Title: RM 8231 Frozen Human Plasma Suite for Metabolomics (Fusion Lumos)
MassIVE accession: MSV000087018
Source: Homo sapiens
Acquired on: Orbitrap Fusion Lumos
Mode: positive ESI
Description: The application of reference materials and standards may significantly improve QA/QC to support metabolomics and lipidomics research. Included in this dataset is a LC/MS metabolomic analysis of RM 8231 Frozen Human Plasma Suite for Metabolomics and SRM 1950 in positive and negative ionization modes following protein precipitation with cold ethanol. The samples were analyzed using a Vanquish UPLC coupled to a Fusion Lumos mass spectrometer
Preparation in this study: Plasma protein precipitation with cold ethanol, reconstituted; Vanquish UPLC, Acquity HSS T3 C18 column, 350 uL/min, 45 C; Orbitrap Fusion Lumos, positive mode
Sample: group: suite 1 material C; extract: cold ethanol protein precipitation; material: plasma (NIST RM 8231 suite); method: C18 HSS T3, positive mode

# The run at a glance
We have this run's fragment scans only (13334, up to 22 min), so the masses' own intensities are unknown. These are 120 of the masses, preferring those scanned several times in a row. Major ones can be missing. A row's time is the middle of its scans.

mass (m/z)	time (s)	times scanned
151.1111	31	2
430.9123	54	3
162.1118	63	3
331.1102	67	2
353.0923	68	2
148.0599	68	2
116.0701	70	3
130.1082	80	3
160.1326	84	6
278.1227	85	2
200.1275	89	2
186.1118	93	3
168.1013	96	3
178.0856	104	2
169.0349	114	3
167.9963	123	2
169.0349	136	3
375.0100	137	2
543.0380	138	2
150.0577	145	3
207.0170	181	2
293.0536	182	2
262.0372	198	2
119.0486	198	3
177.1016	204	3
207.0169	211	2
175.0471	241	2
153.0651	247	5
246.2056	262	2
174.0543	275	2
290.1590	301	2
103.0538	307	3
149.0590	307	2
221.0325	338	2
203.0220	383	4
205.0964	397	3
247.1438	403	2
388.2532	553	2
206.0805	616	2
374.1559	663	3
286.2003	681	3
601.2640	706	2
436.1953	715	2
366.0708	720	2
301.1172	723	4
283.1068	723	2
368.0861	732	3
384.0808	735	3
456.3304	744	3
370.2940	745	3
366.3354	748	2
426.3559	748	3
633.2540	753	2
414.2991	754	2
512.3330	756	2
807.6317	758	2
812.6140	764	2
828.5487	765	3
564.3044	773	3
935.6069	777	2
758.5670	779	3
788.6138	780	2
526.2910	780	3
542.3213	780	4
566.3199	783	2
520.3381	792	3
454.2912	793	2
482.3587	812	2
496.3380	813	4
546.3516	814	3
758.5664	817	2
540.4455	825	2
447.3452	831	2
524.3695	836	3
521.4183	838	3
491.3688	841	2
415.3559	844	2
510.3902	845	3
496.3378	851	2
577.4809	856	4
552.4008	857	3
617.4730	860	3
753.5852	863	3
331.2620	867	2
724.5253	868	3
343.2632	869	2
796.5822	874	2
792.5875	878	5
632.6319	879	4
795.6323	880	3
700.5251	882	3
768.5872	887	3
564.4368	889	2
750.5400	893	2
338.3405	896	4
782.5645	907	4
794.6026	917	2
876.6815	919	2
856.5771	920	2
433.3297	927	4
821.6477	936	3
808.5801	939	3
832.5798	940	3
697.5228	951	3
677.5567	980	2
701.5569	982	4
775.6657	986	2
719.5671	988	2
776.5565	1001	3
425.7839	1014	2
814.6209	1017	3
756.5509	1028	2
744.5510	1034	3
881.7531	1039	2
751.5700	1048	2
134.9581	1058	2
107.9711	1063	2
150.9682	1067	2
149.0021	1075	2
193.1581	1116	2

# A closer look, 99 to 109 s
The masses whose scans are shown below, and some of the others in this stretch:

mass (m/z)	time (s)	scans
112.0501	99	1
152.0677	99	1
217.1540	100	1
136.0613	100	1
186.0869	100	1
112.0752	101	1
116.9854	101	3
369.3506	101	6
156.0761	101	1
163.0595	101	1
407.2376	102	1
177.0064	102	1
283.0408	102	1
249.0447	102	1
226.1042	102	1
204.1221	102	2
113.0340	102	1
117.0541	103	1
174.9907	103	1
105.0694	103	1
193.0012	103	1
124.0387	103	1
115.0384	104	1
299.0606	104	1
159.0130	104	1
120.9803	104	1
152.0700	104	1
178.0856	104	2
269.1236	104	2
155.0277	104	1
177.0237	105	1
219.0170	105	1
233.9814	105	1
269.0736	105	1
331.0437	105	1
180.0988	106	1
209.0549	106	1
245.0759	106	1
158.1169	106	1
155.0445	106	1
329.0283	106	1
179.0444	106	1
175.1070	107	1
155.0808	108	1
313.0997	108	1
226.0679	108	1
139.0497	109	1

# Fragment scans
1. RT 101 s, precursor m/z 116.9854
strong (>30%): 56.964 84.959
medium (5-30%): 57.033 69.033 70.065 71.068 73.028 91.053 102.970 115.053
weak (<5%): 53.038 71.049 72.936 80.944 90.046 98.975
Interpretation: Likely inorganic or metal-containing ion. Confidence 0.80.

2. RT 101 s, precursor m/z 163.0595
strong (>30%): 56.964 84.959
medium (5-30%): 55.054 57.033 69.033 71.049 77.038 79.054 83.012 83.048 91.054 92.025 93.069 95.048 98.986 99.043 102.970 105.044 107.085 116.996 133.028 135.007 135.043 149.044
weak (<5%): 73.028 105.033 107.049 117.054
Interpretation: Ion formula probably C6H11O5+. Some main peaks are unassigned, so the spectrum may be mixed.

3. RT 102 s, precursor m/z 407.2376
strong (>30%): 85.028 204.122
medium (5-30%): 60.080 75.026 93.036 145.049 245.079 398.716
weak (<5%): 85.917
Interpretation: The ion is C18H35N2O8+. Confidence 0.98.
Fragment ions: 204.122 C9H18NO4+; 145.049 C6H9O4+; 85.028 C4H5O2+; 60.080 C3H10N+

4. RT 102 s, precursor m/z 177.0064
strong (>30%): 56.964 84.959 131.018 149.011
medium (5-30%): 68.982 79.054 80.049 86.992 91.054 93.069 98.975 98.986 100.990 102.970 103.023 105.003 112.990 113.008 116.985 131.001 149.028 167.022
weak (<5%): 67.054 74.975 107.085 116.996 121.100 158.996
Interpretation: Likely metal adduct ion. Confidence 0.64.

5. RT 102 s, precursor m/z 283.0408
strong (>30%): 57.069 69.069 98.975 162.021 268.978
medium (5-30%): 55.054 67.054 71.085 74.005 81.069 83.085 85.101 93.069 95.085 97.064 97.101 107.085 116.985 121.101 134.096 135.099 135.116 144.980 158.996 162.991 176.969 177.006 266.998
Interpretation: The ion is C8H15N2O5S2+. Confidence 0.97. Class: Carboxylic acids and derivatives.
Fragment ions: 162.021 C5H8NO3S+; 107.085 C8H11+; 98.975 H3O4S+; 97.101 C7H13+; 97.064 C6H9O+; 95.085 C7H11+; 93.069 C7H9+; 85.101 C6H13+; 83.085 C6H11+; 81.069 C6H9+; 74.005 C2H4NS+; 71.085 C5H11+; 69.069 C5H9+; 67.054 C5H7+; 57.069 C4H9+; 55.054 C4H7+

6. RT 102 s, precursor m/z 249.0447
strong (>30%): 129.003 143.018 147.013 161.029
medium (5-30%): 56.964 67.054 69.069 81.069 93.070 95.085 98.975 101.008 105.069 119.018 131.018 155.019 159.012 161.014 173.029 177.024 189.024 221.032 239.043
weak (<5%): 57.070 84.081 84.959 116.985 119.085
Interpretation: Neutral losses: C2H4O2 to 189.024.

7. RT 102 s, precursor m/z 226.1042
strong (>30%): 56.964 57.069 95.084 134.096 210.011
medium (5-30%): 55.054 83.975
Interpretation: Ion formula probably C9H17NNaO4+. This ion alone may not settle the call. Confidence 0.86.
Fragment ions: 134.096 C9H12N+; 95.084 C7H11+; 57.069 C4H9+; 55.054 C4H7+

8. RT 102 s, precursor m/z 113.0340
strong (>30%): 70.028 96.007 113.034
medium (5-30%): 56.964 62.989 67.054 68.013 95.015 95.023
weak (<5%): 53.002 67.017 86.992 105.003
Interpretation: [M+H]+ of C4H4N2O2; best candidate, uncertain: Uracil, O=c1cc[nH]c(=O)[nH]1. Confidence 0.60. Class: Diazines.
Fragment ions: 113.034 C4H5N2O2+ (precursor); 96.007 C4H2NO2+ (loss of NH3); 95.023 C4H3N2O+ (loss of H2O); 70.028 C3H4NO+ (loss of HNCO); 68.013 C3H2NO+ (loss of CH3NO)
Candidates for C4H4N2O2 [M+H]+, with the chance of each: 0.60 Uracil, O=c1cc[nH]c(=O)[nH]1; 0.40 something else

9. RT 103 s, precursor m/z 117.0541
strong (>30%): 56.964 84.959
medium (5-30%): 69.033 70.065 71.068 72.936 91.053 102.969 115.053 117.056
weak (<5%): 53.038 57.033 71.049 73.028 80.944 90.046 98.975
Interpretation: Ion formula probably C5H9O3+. The call may need more than this one scan. Some main peaks are unassigned, so the spectrum may be mixed.

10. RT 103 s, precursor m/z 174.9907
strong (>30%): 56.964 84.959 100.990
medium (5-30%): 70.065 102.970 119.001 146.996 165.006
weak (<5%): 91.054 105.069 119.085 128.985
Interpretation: Likely calcium adduct ion: CaC4H7O5+. Confidence 0.93.

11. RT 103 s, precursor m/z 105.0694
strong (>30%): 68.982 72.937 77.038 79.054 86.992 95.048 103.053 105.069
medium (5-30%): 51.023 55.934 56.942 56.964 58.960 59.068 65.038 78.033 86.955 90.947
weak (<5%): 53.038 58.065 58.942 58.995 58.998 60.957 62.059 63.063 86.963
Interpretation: Ion formula probably C8H9+.

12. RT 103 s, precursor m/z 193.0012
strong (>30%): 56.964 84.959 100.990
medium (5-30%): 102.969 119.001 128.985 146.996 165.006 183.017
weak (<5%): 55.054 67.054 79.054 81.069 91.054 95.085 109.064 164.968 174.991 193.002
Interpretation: Likely calcium adduct ion: CaC4H9O6+. Confidence 0.77.

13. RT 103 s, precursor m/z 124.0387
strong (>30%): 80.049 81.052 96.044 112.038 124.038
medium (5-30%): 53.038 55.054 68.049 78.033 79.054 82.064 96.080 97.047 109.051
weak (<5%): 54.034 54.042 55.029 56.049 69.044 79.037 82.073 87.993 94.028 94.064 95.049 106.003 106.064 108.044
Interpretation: Likely formula C6H5NO2 ([M+H]+, ion C6H6NO2+). Confidence 0.81.
Fragment ions: 124.038 C6H6NO2+ (precursor); 96.044 C5H6NO+ (loss of CO); 94.028 C5H4NO+ (loss of CH2O); 80.049 C5H6N+ (loss of CO2); 78.033 C5H4N+ (loss of CH2O2); 68.049 C4H6N+ (loss of C2O2); 53.038 C4H5+ (loss of C2HNO2)

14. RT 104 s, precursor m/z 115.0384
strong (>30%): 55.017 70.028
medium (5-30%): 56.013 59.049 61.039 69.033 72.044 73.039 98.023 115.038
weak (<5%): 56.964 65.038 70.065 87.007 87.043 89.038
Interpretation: Likely formula C5H6O3 ([M+H]+, ion C5H7O3+).

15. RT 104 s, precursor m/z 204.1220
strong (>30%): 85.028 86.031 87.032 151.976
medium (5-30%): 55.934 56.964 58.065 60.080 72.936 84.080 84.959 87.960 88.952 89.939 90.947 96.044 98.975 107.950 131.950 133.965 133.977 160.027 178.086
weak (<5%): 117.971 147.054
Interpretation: The ion is C9H18NO4+. Some main peaks are unassigned, so the spectrum may be mixed.

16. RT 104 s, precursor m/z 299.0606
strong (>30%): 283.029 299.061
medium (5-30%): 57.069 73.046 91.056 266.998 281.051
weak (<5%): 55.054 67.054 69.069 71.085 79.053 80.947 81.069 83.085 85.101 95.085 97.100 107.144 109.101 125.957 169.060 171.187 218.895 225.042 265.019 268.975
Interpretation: Small ions: 95.085 C7H11+, 85.101 C6H13+, 83.085 C6H11+, 81.069 C6H9+, 71.085 C5H11+, 69.069 C5H9+, 57.069 C4H9+.

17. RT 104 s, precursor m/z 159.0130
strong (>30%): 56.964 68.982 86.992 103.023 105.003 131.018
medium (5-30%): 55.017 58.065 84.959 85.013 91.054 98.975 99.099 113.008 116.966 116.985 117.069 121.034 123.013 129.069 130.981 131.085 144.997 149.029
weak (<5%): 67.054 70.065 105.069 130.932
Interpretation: Likely magnesium adduct ion: MgC4H7O5+. Confidence 0.57.

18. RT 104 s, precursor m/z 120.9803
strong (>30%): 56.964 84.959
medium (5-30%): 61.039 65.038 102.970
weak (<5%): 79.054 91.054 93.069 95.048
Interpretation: Likely calcium adduct ion: CaCH5O4+. Confidence 0.56.

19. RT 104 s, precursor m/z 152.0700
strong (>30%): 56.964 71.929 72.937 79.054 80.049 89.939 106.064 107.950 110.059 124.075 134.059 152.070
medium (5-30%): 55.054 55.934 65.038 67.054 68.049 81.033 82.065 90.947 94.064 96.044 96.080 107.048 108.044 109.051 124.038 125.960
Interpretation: Neutral losses: H2O to 134.059, CO to 124.075, C2H2O to 110.059, CH2O2 to 106.064. Tentative formulas, best first: C8H10NO2+ 0.77. Under C8H10NO2+: fragments: 134.059 C8H8NO+, 124.075 C7H10NO+, 124.038 C6H6NO2+, 110.059 C6H8NO+, 108.044 C6H6NO+, 107.048 C7H7O+, 106.064 C7H8N+, 96.080 C6H10N+, 96.044 C5H6NO+, 94.064 C6H8N+, 82.065 C5H8N+, 81.033 C5H5O+, 80.049 C5H6N+, 79.054 C6H7+, 68.049 C4H6N+, 67.054 C5H7+, 65.038 C5H5+, 55.054 C4H7+.

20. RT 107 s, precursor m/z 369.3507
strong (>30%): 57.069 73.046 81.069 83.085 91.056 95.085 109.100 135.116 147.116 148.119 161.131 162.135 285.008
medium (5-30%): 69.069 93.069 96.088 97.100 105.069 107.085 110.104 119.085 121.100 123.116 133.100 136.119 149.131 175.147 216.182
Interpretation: The ion is C27H45+. Confidence 0.98. Class: Steroids and steroid derivatives. This scan alone may not settle the call.
Fragment ions: 175.147 C13H19+; 161.131 C12H17+; 149.131 C11H17+; 147.116 C11H15+; 135.116 C10H15+; 133.100 C10H13+; 123.116 C9H15+; 121.100 C9H13+; 119.085 C9H11+; 109.100 C8H13+; 107.085 C8H11+; 105.069 C8H9+; 97.100 C7H13+; 95.085 C7H11+; 93.069 C7H9+; 83.085 C6H11+; 81.069 C6H9+; 69.069 C5H9+; 57.069 C4H9+
Candidates, with the chance of each: 0.16 Cholestan-3-One, CC(C)CCCC(C)C1CCC2C3CCC4CC(=O)CCC4(C)C3CCC12C as [M+H-H2O]+; 0.06 5-beta-cholestan-3-beta,6-beta-diol, CC(C)CCCC(C)C1CCC2C3CC(O)C4CC(O)CCC4(C)C3CCC12C as [M+H-2H2O]+; 0.06 5beta-cholestane-3alpha,7alpha-diol, CC(C)CCCC(C)C1CCC2C3C(O)CC4CC(O)CCC4(C)C3CCC12C as [M+H-2H2O]+; 0.05 5alpha-Hydroxycholesterol, CC(C)CCCC(C)C1CCC2C3CCC4(O)CC(O)CCC4(C)C3CCC12C as [M+H-2H2O]+; 0.05 CC(C)CCCC(C)C1CCC2C3CCC4CC(O)CC(O)C4(C)C3CCC12C as [M+H-2H2O]+; 0.62 something else

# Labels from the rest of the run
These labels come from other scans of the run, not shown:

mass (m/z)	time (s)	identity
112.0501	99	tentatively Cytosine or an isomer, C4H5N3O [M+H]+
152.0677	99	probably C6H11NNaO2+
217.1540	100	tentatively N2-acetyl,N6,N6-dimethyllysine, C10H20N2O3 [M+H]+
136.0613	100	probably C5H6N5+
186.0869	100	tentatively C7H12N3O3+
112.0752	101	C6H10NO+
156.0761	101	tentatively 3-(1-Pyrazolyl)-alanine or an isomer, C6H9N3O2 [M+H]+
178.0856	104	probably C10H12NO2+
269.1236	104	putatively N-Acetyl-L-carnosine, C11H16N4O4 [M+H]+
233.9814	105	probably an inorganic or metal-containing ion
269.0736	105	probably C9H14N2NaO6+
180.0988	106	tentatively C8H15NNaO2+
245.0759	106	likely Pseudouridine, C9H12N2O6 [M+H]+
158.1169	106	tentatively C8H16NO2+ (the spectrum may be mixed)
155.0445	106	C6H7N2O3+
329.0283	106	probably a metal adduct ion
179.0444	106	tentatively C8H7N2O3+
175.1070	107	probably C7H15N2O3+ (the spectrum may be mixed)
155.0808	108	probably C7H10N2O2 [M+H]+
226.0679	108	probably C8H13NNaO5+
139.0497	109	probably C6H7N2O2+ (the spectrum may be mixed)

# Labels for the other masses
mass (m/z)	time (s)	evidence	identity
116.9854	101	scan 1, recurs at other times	probably an inorganic or metal-containing ion (perhaps background, or a peak's tail)
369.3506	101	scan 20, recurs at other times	probably C27H45+ (perhaps background, or a peak's tail)
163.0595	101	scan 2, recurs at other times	tentatively C6H11O5+ (the spectrum may be mixed) (perhaps background, or a peak's tail)
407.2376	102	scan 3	C18H35N2O8+
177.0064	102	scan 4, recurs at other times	probably a metal adduct ion (perhaps background, or a peak's tail)
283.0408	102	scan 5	C8H15N2O5S2+
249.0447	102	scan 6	no label
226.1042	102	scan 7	tentatively C9H17NNaO4+
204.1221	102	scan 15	probably C9H18NO4+ (the spectrum may be mixed)
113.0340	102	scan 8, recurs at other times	tentatively Uracil, C4H4N2O2 [M+H]+ (perhaps background, or a peak's tail)
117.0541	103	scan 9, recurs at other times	tentatively C5H9O3+ (the spectrum may be mixed) (perhaps background, or a peak's tail)
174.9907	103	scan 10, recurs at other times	probably a calcium adduct ion (perhaps background, or a peak's tail)
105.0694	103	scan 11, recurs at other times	tentatively C8H9+ (perhaps background, or a peak's tail)
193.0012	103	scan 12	probably a calcium adduct ion
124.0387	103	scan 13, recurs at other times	probably C6H5NO2 [M+H]+ (perhaps background, or a peak's tail)
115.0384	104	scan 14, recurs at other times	probably C5H6O3 [M+H]+ (perhaps background, or a peak's tail)
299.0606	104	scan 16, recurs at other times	no label (perhaps background, or a peak's tail)
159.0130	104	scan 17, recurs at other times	probably a magnesium adduct ion (perhaps background, or a peak's tail)
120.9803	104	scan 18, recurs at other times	probably a calcium adduct ion (perhaps background, or a peak's tail)
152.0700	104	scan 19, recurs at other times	no label (perhaps background, or a peak's tail)
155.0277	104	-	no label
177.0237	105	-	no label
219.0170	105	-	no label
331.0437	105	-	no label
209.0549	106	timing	probably [M+H-2H2O]+ of the molecule that gives 245.0759 (likely Pseudouridine)
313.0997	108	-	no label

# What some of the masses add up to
- At 106 s, 2 masses probably come from one molecule, likely Pseudouridine (C9H12N2O6): 245.0759 [M+H]+ and 209.0549 [M+H-2H2O]+.